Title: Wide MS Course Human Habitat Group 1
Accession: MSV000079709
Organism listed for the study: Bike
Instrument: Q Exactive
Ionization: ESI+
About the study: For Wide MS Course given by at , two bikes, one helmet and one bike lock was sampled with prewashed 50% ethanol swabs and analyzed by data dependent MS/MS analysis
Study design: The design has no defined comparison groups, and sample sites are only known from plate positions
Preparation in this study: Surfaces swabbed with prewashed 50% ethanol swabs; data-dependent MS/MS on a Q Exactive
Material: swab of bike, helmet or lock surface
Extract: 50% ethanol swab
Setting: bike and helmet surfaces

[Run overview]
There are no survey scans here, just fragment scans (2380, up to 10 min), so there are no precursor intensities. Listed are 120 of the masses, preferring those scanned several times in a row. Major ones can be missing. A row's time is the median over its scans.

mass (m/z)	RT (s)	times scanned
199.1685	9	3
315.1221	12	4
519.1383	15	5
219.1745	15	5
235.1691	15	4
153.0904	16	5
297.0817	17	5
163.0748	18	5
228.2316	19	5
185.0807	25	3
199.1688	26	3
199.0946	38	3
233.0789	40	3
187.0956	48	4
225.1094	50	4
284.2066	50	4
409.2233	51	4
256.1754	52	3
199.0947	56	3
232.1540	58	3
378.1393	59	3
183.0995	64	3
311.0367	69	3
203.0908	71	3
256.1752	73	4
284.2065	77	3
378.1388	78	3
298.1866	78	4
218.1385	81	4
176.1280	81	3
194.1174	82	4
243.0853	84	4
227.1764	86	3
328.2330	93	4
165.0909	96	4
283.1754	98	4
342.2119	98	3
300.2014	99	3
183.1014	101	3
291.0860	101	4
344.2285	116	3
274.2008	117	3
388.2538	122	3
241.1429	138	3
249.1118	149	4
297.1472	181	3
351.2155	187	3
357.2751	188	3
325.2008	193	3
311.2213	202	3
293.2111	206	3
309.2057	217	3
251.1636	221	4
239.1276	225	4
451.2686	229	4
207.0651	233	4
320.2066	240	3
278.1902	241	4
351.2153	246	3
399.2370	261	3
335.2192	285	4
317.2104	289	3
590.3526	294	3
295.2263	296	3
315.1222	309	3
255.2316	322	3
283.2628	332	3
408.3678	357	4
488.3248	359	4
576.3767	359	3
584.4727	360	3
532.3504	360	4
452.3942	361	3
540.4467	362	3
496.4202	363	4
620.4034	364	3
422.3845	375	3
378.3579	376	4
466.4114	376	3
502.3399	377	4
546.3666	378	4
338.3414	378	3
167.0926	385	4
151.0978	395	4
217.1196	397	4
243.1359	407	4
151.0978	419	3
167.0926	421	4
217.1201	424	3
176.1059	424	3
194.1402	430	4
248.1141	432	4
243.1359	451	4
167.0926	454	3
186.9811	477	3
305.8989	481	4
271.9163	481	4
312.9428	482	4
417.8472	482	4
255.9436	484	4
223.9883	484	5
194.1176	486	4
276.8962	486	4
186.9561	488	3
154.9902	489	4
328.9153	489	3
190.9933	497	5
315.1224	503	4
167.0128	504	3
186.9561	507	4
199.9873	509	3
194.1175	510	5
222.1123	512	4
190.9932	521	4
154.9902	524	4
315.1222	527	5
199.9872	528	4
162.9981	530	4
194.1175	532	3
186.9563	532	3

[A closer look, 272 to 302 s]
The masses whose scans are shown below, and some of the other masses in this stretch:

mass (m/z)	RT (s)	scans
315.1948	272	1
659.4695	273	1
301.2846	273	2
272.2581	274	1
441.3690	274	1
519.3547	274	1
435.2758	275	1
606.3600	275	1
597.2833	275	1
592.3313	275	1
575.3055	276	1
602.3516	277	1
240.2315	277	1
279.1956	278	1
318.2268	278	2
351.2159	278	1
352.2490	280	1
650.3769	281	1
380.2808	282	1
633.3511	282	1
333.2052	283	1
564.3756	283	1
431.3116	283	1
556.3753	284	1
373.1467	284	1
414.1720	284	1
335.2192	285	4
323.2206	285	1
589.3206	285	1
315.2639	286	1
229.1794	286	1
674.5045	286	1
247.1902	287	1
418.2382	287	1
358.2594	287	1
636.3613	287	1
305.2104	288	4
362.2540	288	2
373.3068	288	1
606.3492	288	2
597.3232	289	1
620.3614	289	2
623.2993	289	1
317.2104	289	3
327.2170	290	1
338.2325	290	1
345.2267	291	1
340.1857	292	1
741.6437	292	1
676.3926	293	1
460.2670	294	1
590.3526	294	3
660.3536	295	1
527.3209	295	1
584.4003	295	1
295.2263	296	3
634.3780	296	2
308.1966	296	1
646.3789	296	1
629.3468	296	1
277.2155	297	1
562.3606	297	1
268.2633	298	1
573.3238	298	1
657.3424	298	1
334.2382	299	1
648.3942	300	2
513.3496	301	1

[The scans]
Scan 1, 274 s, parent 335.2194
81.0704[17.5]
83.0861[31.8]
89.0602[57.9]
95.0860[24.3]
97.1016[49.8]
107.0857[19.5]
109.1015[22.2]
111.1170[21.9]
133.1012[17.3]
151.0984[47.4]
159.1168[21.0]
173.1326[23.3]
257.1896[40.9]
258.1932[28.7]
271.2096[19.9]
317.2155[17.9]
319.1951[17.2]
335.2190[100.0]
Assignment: Fragments with one fitting formula: 151.0984 C7H11N4+, 133.1012 C10H13+, 111.1170 C8H15+, 109.1015 C8H13+, 107.0857 C8H11+, 97.1016 C7H13+, 95.0860 C7H11+, 89.0602 C4H9O2+, 83.0861 C6H11+, 81.0704 C6H9+.

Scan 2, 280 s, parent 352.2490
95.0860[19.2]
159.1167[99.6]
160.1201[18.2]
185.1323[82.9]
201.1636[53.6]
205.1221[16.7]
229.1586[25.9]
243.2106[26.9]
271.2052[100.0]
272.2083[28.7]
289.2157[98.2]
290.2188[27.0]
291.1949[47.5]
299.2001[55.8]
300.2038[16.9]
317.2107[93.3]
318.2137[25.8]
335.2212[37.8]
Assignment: C20H34NO4+; most likely C20H30O4 as [M+NH4]+. No structure assigned. (p = 0.97).
Annotated peaks:
335.2212 C20H31O4+
317.2107 C20H29O3+
299.2001 C20H27O2+
291.1949 C18H27O3+
289.2157 C19H29O2+
271.2052 C19H27O+
243.2106 C18H27+
205.1221 C13H17O2+
201.1636 C15H21+
185.1323 C14H17+
159.1167 C12H15+
95.0860 C7H11+

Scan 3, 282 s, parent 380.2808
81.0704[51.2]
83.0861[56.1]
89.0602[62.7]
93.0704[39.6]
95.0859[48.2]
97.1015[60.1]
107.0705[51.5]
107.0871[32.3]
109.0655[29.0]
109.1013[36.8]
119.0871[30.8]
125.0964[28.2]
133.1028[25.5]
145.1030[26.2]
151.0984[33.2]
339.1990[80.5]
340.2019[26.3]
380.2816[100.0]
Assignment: Fragments with one fitting formula: 151.0984 C7H11N4+, 125.0964 C8H13O+, 109.1013 C8H13+, 109.0655 C7H9O+, 107.0705 C4H11O3+, 97.1015 C7H13+, 95.0859 C7H11+, 93.0704 C7H9+, 89.0602 C4H9O2+, 83.0861 C6H11+, 81.0704 C6H9+.

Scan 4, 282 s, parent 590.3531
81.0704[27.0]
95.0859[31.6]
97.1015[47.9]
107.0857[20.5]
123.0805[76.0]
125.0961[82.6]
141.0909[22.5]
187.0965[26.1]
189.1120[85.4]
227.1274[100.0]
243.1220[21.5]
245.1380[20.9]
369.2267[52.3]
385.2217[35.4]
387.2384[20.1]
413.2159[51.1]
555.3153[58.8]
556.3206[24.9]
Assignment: Ion formula probably C29H52NO11+. (p = 0.67).
Annotated peaks:
555.3153 C29H47O10+
387.2384 C20H35O7+
385.2217 C20H33O7+
369.2267 C20H33O6+
245.1380 C12H21O5+
227.1274 C12H19O4+
189.1120 C9H17O4+
187.0965 C9H15O4+
141.0909 C8H13O2+
125.0961 C8H13O+
123.0805 C8H11O+
107.0857 C8H11+
97.1015 C7H13+
95.0859 C7H11+
81.0704 C6H9+

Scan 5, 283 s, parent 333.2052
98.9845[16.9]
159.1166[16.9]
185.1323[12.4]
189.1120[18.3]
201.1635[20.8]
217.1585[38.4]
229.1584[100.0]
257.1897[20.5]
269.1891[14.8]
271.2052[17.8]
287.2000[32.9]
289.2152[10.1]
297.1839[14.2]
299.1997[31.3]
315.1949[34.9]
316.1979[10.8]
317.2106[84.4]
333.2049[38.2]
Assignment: The ion is C20H29O4+. (p = 0.99).
Annotated peaks:
333.2049 precursor
315.1949 C20H27O3+
287.2000 C19H27O2+
271.2052 C19H27O+
257.1897 C18H25O+
229.1584 C16H21O+
217.1585 C15H21O+
201.1635 C15H21+
189.1120 C9H17O4+
185.1323 C14H17+
159.1166 C12H15+

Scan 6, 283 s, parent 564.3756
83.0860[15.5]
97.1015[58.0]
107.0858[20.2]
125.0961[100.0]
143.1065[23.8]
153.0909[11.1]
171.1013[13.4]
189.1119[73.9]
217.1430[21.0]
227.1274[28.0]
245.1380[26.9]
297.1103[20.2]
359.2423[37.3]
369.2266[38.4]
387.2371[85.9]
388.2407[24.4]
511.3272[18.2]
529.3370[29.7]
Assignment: C28H54NO10+; most likely C28H50O10 as [M+NH4]+. No structure assigned. (p = 0.96).
Annotated peaks:
529.3370 C28H49O9+
511.3272 C28H47O8+
387.2371 C20H35O7+
359.2423 C19H35O6+
245.1380 C12H21O5+
227.1274 C12H19O4+
217.1430 C11H21O4+
189.1119 C9H17O4+
171.1013 C9H15O3+
153.0909 C9H13O2+
143.1065 C8H15O2+
125.0961 C8H13O+
107.0858 C8H11+
97.1015 C7H13+
83.0860 C6H11+

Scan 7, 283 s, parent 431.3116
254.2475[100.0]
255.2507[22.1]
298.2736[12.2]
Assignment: Candidate ion formulas, none certain: C22H43N2O6+ 0.60. Top candidate: [M+H]+ of C22H42N2O6. Under C22H43N2O6+: assigned ions: 298.2736 C18H36NO2+, 254.2475 C16H32NO+.

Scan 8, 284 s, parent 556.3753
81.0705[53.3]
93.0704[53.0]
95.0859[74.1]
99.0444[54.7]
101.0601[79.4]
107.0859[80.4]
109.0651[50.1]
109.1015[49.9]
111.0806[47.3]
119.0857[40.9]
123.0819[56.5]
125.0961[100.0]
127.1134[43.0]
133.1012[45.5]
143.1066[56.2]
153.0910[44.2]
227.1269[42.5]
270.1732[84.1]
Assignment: Fragments with one fitting formula: 143.1066 C8H15O2+, 133.1012 C10H13+, 125.0961 C8H13O+, 119.0857 C9H11+, 111.0806 C7H11O+, 109.1015 C8H13+, 109.0651 C7H9O+, 107.0859 C8H11+, 101.0601 C5H9O2+, 99.0444 C5H7O2+, 95.0859 C7H11+, 93.0704 C7H9+, 81.0705 C6H9+.

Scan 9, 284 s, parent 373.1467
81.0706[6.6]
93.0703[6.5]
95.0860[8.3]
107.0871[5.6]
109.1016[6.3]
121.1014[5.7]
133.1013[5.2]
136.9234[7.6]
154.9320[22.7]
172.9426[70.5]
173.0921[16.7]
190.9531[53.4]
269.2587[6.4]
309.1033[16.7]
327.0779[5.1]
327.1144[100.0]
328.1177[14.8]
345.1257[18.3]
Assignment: Fragments with one fitting formula: 173.0921 C7H13N2O3+, 133.1013 C10H13+, 121.1014 C9H13+, 109.1016 C8H13+, 95.0860 C7H11+, 93.0703 C7H9+, 81.0706 C6H9+.

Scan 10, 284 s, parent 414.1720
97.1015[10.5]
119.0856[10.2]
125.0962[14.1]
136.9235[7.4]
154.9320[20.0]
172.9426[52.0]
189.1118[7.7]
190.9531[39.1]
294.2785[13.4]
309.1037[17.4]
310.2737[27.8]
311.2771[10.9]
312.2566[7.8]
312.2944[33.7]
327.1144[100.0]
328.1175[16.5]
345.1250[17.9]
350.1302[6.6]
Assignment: Fragments with one fitting formula: 125.0962 C8H13O+, 119.0856 C9H11+, 97.1015 C7H13+.

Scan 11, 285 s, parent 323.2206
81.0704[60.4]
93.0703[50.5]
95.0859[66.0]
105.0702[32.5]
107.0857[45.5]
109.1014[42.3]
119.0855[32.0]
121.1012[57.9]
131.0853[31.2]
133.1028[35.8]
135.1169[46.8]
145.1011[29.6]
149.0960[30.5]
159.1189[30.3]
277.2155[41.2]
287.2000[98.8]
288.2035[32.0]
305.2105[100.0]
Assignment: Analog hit: 6-Oxocativic acid | CC1=CC(=O)C2C(C)(C)CCCC2(C)C1CCC(C)CC(=O)O | [M+H]+ | delta +1.9793 | +O -CH2. (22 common, 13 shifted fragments) Likely C19H30O4, observed as [M+H]+. Treat the relationship as a lead only.
Annotated peaks:
305.2105 C19H29O3+
287.2000 C19H27O2+
149.0960 C10H13O+
145.1011 C11H13+
135.1169 C10H15+
131.0853 C10H11+
121.1012 C9H13+
119.0855 C9H11+
109.1014 C8H13+
107.0857 C8H11+
105.0702 C8H9+
95.0859 C7H11+
93.0703 C7H9+
81.0704 C6H9+

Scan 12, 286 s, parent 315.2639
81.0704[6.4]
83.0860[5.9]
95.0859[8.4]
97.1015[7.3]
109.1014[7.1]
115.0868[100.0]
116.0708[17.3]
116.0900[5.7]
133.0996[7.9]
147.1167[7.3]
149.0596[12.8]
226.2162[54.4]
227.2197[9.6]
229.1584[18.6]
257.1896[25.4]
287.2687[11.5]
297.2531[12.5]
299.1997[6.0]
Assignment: C17H35N2O3+; most likely C17H34N2O3 as [M+H]+. No structure assigned. (p = 0.93).
Annotated peaks:
297.2531 C17H33N2O2+
287.2687 C16H35N2O2+
226.2162 C14H28NO+
149.0596 C9H9O2+
147.1167 C11H15+
116.0708 C5H10NO2+
115.0868 C5H11N2O+
109.1014 C8H13+
97.1015 C7H13+
95.0859 C7H11+
83.0860 C6H11+
81.0704 C6H9+

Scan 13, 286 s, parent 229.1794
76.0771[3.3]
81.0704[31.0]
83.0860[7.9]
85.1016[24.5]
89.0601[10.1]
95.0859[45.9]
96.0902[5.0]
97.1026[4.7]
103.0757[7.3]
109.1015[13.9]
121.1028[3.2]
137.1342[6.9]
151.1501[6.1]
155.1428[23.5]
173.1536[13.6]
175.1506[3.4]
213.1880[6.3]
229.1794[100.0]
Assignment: Probably MG 10:0, C13H26O4, as [M+H-H2O]+. (p = 0.73).
Annotated peaks:
229.1794 precursor
173.1536 C10H21O2+
155.1428 C10H19O+
109.1015 C8H13+
103.0757 C5H11O2+
95.0859 C7H11+
85.1016 C6H13+
83.0860 C6H11+
81.0704 C6H9+

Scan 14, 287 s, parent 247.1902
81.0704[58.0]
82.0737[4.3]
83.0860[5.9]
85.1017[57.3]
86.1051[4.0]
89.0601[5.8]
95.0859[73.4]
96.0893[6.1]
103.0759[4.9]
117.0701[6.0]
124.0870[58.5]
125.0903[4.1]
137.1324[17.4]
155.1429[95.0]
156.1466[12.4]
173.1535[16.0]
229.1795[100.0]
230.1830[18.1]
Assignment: Appears at about the same time as scan 13, and together they fit one molecule, C13H26O4, as [M+H-H2O]+ there and [M+H]+ here. Tentatively the lipid MG 10:0 (C13H26O4, [M+H]+). (p = 0.62).
Annotated peaks:
229.1795 C13H25O3+
173.1535 C10H21O2+
155.1429 C10H19O+
137.1324 C10H17+
117.0701 C9H9+
103.0759 C5H11O2+
95.0859 C7H11+
89.0601 C4H9O2+
85.1017 C6H13+
83.0860 C6H11+
81.0704 C6H9+

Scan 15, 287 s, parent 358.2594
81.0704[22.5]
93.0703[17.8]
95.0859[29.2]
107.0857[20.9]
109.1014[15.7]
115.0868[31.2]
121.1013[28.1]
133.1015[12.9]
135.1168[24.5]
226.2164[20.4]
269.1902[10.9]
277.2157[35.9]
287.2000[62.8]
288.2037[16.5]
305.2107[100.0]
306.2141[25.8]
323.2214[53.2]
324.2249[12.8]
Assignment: The ion is C19H36NO5+. (p = 0.99).
Annotated peaks:
323.2214 C19H31O4+
305.2107 C19H29O3+
287.2000 C19H27O2+
277.2157 C18H29O2+
269.1902 C19H25O+
226.2164 C14H28NO+
135.1168 C10H15+
133.1015 C10H13+
121.1013 C9H13+
109.1014 C8H13+
107.0857 C8H11+
95.0859 C7H11+
93.0703 C7H9+
81.0704 C6H9+

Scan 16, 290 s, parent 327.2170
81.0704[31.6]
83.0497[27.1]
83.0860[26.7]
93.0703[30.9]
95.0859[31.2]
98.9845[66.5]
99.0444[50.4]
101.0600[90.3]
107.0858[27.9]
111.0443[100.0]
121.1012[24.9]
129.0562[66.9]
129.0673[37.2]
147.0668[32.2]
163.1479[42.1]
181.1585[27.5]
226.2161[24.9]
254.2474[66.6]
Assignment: Ion formula probably C18H31O5+. (p = 0.85).
Annotated peaks:
181.1585 C12H21O+
163.1479 C12H19+
121.1012 C9H13+
111.0443 C6H7O2+
107.0858 C8H11+
101.0600 C5H9O2+
99.0444 C5H7O2+
95.0859 C7H11+
93.0703 C7H9+
83.0860 C6H11+
83.0497 C5H7O+
81.0704 C6H9+

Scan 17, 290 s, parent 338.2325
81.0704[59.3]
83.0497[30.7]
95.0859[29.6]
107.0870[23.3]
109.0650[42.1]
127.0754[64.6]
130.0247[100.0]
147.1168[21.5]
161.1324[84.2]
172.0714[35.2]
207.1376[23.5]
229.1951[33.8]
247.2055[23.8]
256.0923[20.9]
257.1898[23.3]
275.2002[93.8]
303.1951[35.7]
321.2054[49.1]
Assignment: Ion formula probably C19H32NO4+. (p = 0.82).
Annotated peaks:
321.2054 C19H29O4+
303.1951 C19H27O3+
275.2002 C18H27O2+
257.1898 C18H25O+
247.2055 C17H27O+
229.1951 C17H25+
207.1376 C13H19O2+
161.1324 C12H17+
147.1168 C11H15+
127.0754 C7H11O2+
109.0650 C7H9O+
95.0859 C7H11+
83.0497 C5H7O+
81.0704 C6H9+

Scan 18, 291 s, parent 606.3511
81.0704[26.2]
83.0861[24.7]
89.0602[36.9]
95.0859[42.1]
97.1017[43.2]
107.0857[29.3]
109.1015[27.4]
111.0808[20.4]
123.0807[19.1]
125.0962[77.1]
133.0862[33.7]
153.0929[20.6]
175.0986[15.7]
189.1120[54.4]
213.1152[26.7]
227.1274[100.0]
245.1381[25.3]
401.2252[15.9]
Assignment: Fragments with one fitting formula: 133.0862 C6H13O3+, 125.0962 C8H13O+, 123.0807 C8H11O+, 111.0808 C7H11O+, 109.1015 C8H13+, 107.0857 C8H11+, 97.1017 C7H13+, 95.0859 C7H11+, 89.0602 C4H9O2+, 83.0861 C6H11+, 81.0704 C6H9+.

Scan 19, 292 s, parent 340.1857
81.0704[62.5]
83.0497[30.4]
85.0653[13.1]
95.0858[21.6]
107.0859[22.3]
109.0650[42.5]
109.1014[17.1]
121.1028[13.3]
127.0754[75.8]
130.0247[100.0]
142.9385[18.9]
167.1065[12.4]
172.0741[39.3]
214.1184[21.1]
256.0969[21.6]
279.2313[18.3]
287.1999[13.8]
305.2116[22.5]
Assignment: Fragments with one fitting formula: 127.0754 C7H11O2+, 109.1014 C8H13+, 109.0650 C7H9O+, 107.0859 C8H11+, 95.0858 C7H11+, 85.0653 C5H9O+, 83.0497 C5H7O+, 81.0704 C6H9+.

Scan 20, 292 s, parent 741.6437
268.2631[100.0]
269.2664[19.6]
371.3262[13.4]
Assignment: Ion formula probably C42H85N4O6+. (p = 0.81).
Annotated peaks:
371.3262 C21H43N2O3+
268.2631 C17H34NO+

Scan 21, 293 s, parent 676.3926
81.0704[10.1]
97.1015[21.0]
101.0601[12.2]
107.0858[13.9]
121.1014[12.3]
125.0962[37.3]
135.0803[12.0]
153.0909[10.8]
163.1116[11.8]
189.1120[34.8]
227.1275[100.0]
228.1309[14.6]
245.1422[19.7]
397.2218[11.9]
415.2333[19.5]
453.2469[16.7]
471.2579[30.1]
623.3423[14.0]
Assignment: Fragments with one fitting formula: 125.0962 C8H13O+, 121.1014 C9H13+, 107.0858 C8H11+, 101.0601 C5H9O2+, 97.1015 C7H13+, 81.0704 C6H9+.

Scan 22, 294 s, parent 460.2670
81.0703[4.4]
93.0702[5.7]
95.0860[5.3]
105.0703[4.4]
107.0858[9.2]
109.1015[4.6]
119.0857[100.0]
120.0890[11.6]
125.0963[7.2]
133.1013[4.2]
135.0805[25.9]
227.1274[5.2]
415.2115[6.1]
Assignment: Ion formula probably C26H38NO6+. A better scan would help confirm this. (p = 0.62).
Annotated peaks:
415.2115 C24H31O6+
227.1274 C12H19O4+
135.0805 C9H11O+
133.1013 C10H13+
125.0963 C8H13O+
119.0857 C9H11+
109.1015 C8H13+
107.0858 C8H11+
105.0703 C8H9+
95.0860 C7H11+
93.0702 C7H9+
81.0703 C6H9+

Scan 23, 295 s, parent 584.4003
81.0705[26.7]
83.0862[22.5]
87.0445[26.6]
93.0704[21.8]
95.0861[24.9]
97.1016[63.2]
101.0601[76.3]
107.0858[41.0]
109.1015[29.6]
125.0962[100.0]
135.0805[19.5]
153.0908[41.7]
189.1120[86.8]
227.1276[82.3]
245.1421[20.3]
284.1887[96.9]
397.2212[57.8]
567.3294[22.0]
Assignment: Fragments with one fitting formula: 135.0805 C9H11O+, 125.0962 C8H13O+, 109.1015 C8H13+, 107.0858 C8H11+, 101.0601 C5H9O2+, 97.1016 C7H13+, 95.0861 C7H11+, 93.0704 C7H9+, 87.0445 C4H7O2+, 83.0862 C6H11+, 81.0705 C6H9+.

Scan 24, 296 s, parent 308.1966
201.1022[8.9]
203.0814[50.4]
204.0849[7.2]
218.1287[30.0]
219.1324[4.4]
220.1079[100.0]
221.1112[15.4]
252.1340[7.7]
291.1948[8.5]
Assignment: C16H26N3O3+; most likely C16H25N3O3 as [M+H]+. No structure assigned. (p = 0.85).
Annotated peaks:
252.1340 C12H18N3O3+
220.1079 C11H14N3O2+
218.1287 C12H16N3O+

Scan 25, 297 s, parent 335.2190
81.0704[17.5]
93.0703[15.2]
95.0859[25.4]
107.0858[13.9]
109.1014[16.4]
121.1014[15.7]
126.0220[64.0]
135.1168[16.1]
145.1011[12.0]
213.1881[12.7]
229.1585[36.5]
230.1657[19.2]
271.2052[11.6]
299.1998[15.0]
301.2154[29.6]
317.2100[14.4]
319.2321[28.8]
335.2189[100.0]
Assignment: C18H32NaO4+; most likely C18H32O4 as [M+Na]+. No structure assigned. A better scan would help confirm this. (p = 0.74).
Annotated peaks:
335.2189 precursor
317.2100 C18H30NaO3+
229.1585 C16H21O+
145.1011 C11H13+
135.1168 C10H15+
121.1014 C9H13+
109.1014 C8H13+
107.0858 C8H11+
95.0859 C7H11+
93.0703 C7H9+
81.0704 C6H9+

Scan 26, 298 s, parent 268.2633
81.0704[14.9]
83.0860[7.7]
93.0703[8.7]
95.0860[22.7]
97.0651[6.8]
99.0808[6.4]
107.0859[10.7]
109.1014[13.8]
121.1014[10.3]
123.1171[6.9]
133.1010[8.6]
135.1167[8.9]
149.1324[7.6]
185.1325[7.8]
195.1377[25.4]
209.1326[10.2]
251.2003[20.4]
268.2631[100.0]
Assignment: Ion formula probably C17H34NO+. This spectrum alone may not be enough to confirm it. (p = 0.51).
Annotated peaks:
268.2631 precursor
135.1167 C10H15+
133.1010 C10H13+
123.1171 C9H15+
121.1014 C9H13+
109.1014 C8H13+
107.0859 C8H11+
99.0808 C6H11O+
97.0651 C6H9O+
95.0860 C7H11+
93.0703 C7H9+
83.0860 C6H11+
81.0704 C6H9+

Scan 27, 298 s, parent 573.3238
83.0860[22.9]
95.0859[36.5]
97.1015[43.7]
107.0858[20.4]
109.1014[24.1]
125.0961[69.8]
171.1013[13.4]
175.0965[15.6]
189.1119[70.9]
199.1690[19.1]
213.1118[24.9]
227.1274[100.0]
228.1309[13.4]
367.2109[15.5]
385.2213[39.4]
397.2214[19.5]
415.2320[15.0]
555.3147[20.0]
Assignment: Losses from the precursor: H2O to 555.3147. Fragments with one fitting formula: 125.0961 C8H13O+, 109.1014 C8H13+, 107.0858 C8H11+, 97.1015 C7H13+, 95.0859 C7H11+, 83.0860 C6H11+. Candidate ion formulas, none certain: C27H50NaO11+ 0.17.

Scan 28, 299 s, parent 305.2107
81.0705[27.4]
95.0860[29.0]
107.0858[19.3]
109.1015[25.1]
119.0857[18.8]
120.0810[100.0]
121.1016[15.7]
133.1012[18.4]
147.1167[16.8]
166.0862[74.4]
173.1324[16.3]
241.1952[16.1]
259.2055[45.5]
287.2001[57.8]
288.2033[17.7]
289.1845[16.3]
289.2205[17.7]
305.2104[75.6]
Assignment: This mass peaks at the same time as that of scan 11, and together they fit one molecule, C19H30O4, as [M+H]+ there and [M+H-H2O]+ here. Going by this scan only: Losses from the precursor: H2O to 287.2001, CH2O2 to 259.2055, CH2O2 + H2O to 241.1952. Fragments with one fitting formula: 173.1324 C13H17+, 147.1167 C11H15+, 133.1012 C10H13+, 121.1016 C9H13+, 119.0857 C9H11+, 109.1015 C8H13+, 107.0858 C8H11+, 95.0860 C7H11+, 81.0705 C6H9+.

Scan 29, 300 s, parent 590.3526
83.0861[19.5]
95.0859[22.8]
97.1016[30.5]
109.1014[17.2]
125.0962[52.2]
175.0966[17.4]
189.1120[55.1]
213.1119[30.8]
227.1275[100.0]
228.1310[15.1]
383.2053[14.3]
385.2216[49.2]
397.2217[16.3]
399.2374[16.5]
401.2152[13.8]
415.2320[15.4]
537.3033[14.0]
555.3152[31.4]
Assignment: Ion formula probably C29H52NO11+.
Annotated peaks:
555.3152 C29H47O10+
415.2320 C21H35O8+
399.2374 C21H35O7+
397.2217 C21H33O7+
385.2216 C20H33O7+
227.1275 C12H19O4+
213.1119 C11H17O4+
189.1120 C9H17O4+
175.0966 C8H15O4+
125.0962 C8H13O+
109.1014 C8H13+
97.1016 C7H13+
95.0859 C7H11+
83.0861 C6H11+

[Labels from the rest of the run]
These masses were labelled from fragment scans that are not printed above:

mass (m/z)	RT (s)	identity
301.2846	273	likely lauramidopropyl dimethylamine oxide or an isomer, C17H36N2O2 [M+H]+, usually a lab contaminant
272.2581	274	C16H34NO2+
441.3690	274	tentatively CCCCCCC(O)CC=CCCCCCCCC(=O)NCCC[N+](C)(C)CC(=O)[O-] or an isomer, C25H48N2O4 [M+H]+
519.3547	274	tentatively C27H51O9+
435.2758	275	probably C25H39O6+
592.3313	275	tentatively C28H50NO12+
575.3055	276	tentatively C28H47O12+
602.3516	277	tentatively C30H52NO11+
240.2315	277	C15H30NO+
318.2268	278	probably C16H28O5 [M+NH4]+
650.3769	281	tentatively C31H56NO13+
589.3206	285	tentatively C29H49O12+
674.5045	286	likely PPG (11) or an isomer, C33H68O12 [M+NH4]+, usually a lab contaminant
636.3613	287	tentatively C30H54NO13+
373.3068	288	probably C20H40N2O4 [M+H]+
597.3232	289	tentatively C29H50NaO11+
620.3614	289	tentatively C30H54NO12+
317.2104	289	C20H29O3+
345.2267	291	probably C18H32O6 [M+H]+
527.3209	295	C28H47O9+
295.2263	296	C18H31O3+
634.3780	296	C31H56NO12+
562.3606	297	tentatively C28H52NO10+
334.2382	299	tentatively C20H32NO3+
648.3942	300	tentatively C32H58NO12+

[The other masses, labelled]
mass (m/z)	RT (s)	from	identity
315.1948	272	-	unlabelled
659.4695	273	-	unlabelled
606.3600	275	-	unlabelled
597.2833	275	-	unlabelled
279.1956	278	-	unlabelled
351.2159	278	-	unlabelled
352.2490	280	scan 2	probably C20H30O4 [M+NH4]+
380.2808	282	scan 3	unlabelled
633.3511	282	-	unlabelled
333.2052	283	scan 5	C20H29O4+
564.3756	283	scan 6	probably C28H50O10 [M+NH4]+
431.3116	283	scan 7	unlabelled
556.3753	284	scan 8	unlabelled
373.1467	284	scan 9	unlabelled
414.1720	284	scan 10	unlabelled
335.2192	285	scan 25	probably C18H32O4 [M+Na]+
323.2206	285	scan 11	probably C19H30O4 [M+H]+
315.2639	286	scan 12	probably C17H34N2O3 [M+H]+
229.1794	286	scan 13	likely MG 10:0, C13H26O4 [M+H-H2O]+
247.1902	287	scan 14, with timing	probably [M+H]+ of the molecule that gives 229.1794 (likely MG 10:0)
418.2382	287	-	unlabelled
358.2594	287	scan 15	C19H36NO5+
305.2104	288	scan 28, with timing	probably [M+H-H2O]+ of the molecule that gives 323.2206 (C19H30O4)
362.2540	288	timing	probably [M+NH4]+ of the molecule that gives 345.2267 (C18H32O6)
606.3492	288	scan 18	unlabelled
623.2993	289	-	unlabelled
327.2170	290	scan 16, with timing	probably [M+H-H2O]+ of the molecule that gives 345.2267 (C18H32O6)
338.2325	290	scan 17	tentatively C19H32NO4+
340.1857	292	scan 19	unlabelled
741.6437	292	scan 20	tentatively C42H85N4O6+
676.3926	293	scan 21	unlabelled
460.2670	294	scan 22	tentatively C26H38NO6+
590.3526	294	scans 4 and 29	tentatively C29H52NO11+
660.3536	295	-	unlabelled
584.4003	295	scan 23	unlabelled
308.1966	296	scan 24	probably C16H25N3O3 [M+H]+
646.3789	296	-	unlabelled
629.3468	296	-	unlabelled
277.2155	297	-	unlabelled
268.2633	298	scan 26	tentatively C17H34NO+
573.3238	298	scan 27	unlabelled
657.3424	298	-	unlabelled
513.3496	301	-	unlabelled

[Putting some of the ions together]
- At 285 s, 2 masses probably come from one molecule, C19H30O4: 323.2206 [M+H]+ and 305.2104 [M+H-H2O]+.
- At 286 s, 2 masses probably come from one molecule, likely MG 10:0 (C13H26O4): 229.1794 [M+H-H2O]+ and 247.1902 [M+H]+.
- At 291 s, 3 masses probably come from one molecule, C18H32O6: 345.2267 [M+H]+, 362.2540 [M+NH4]+ and 327.2170 [M+H-H2O]+.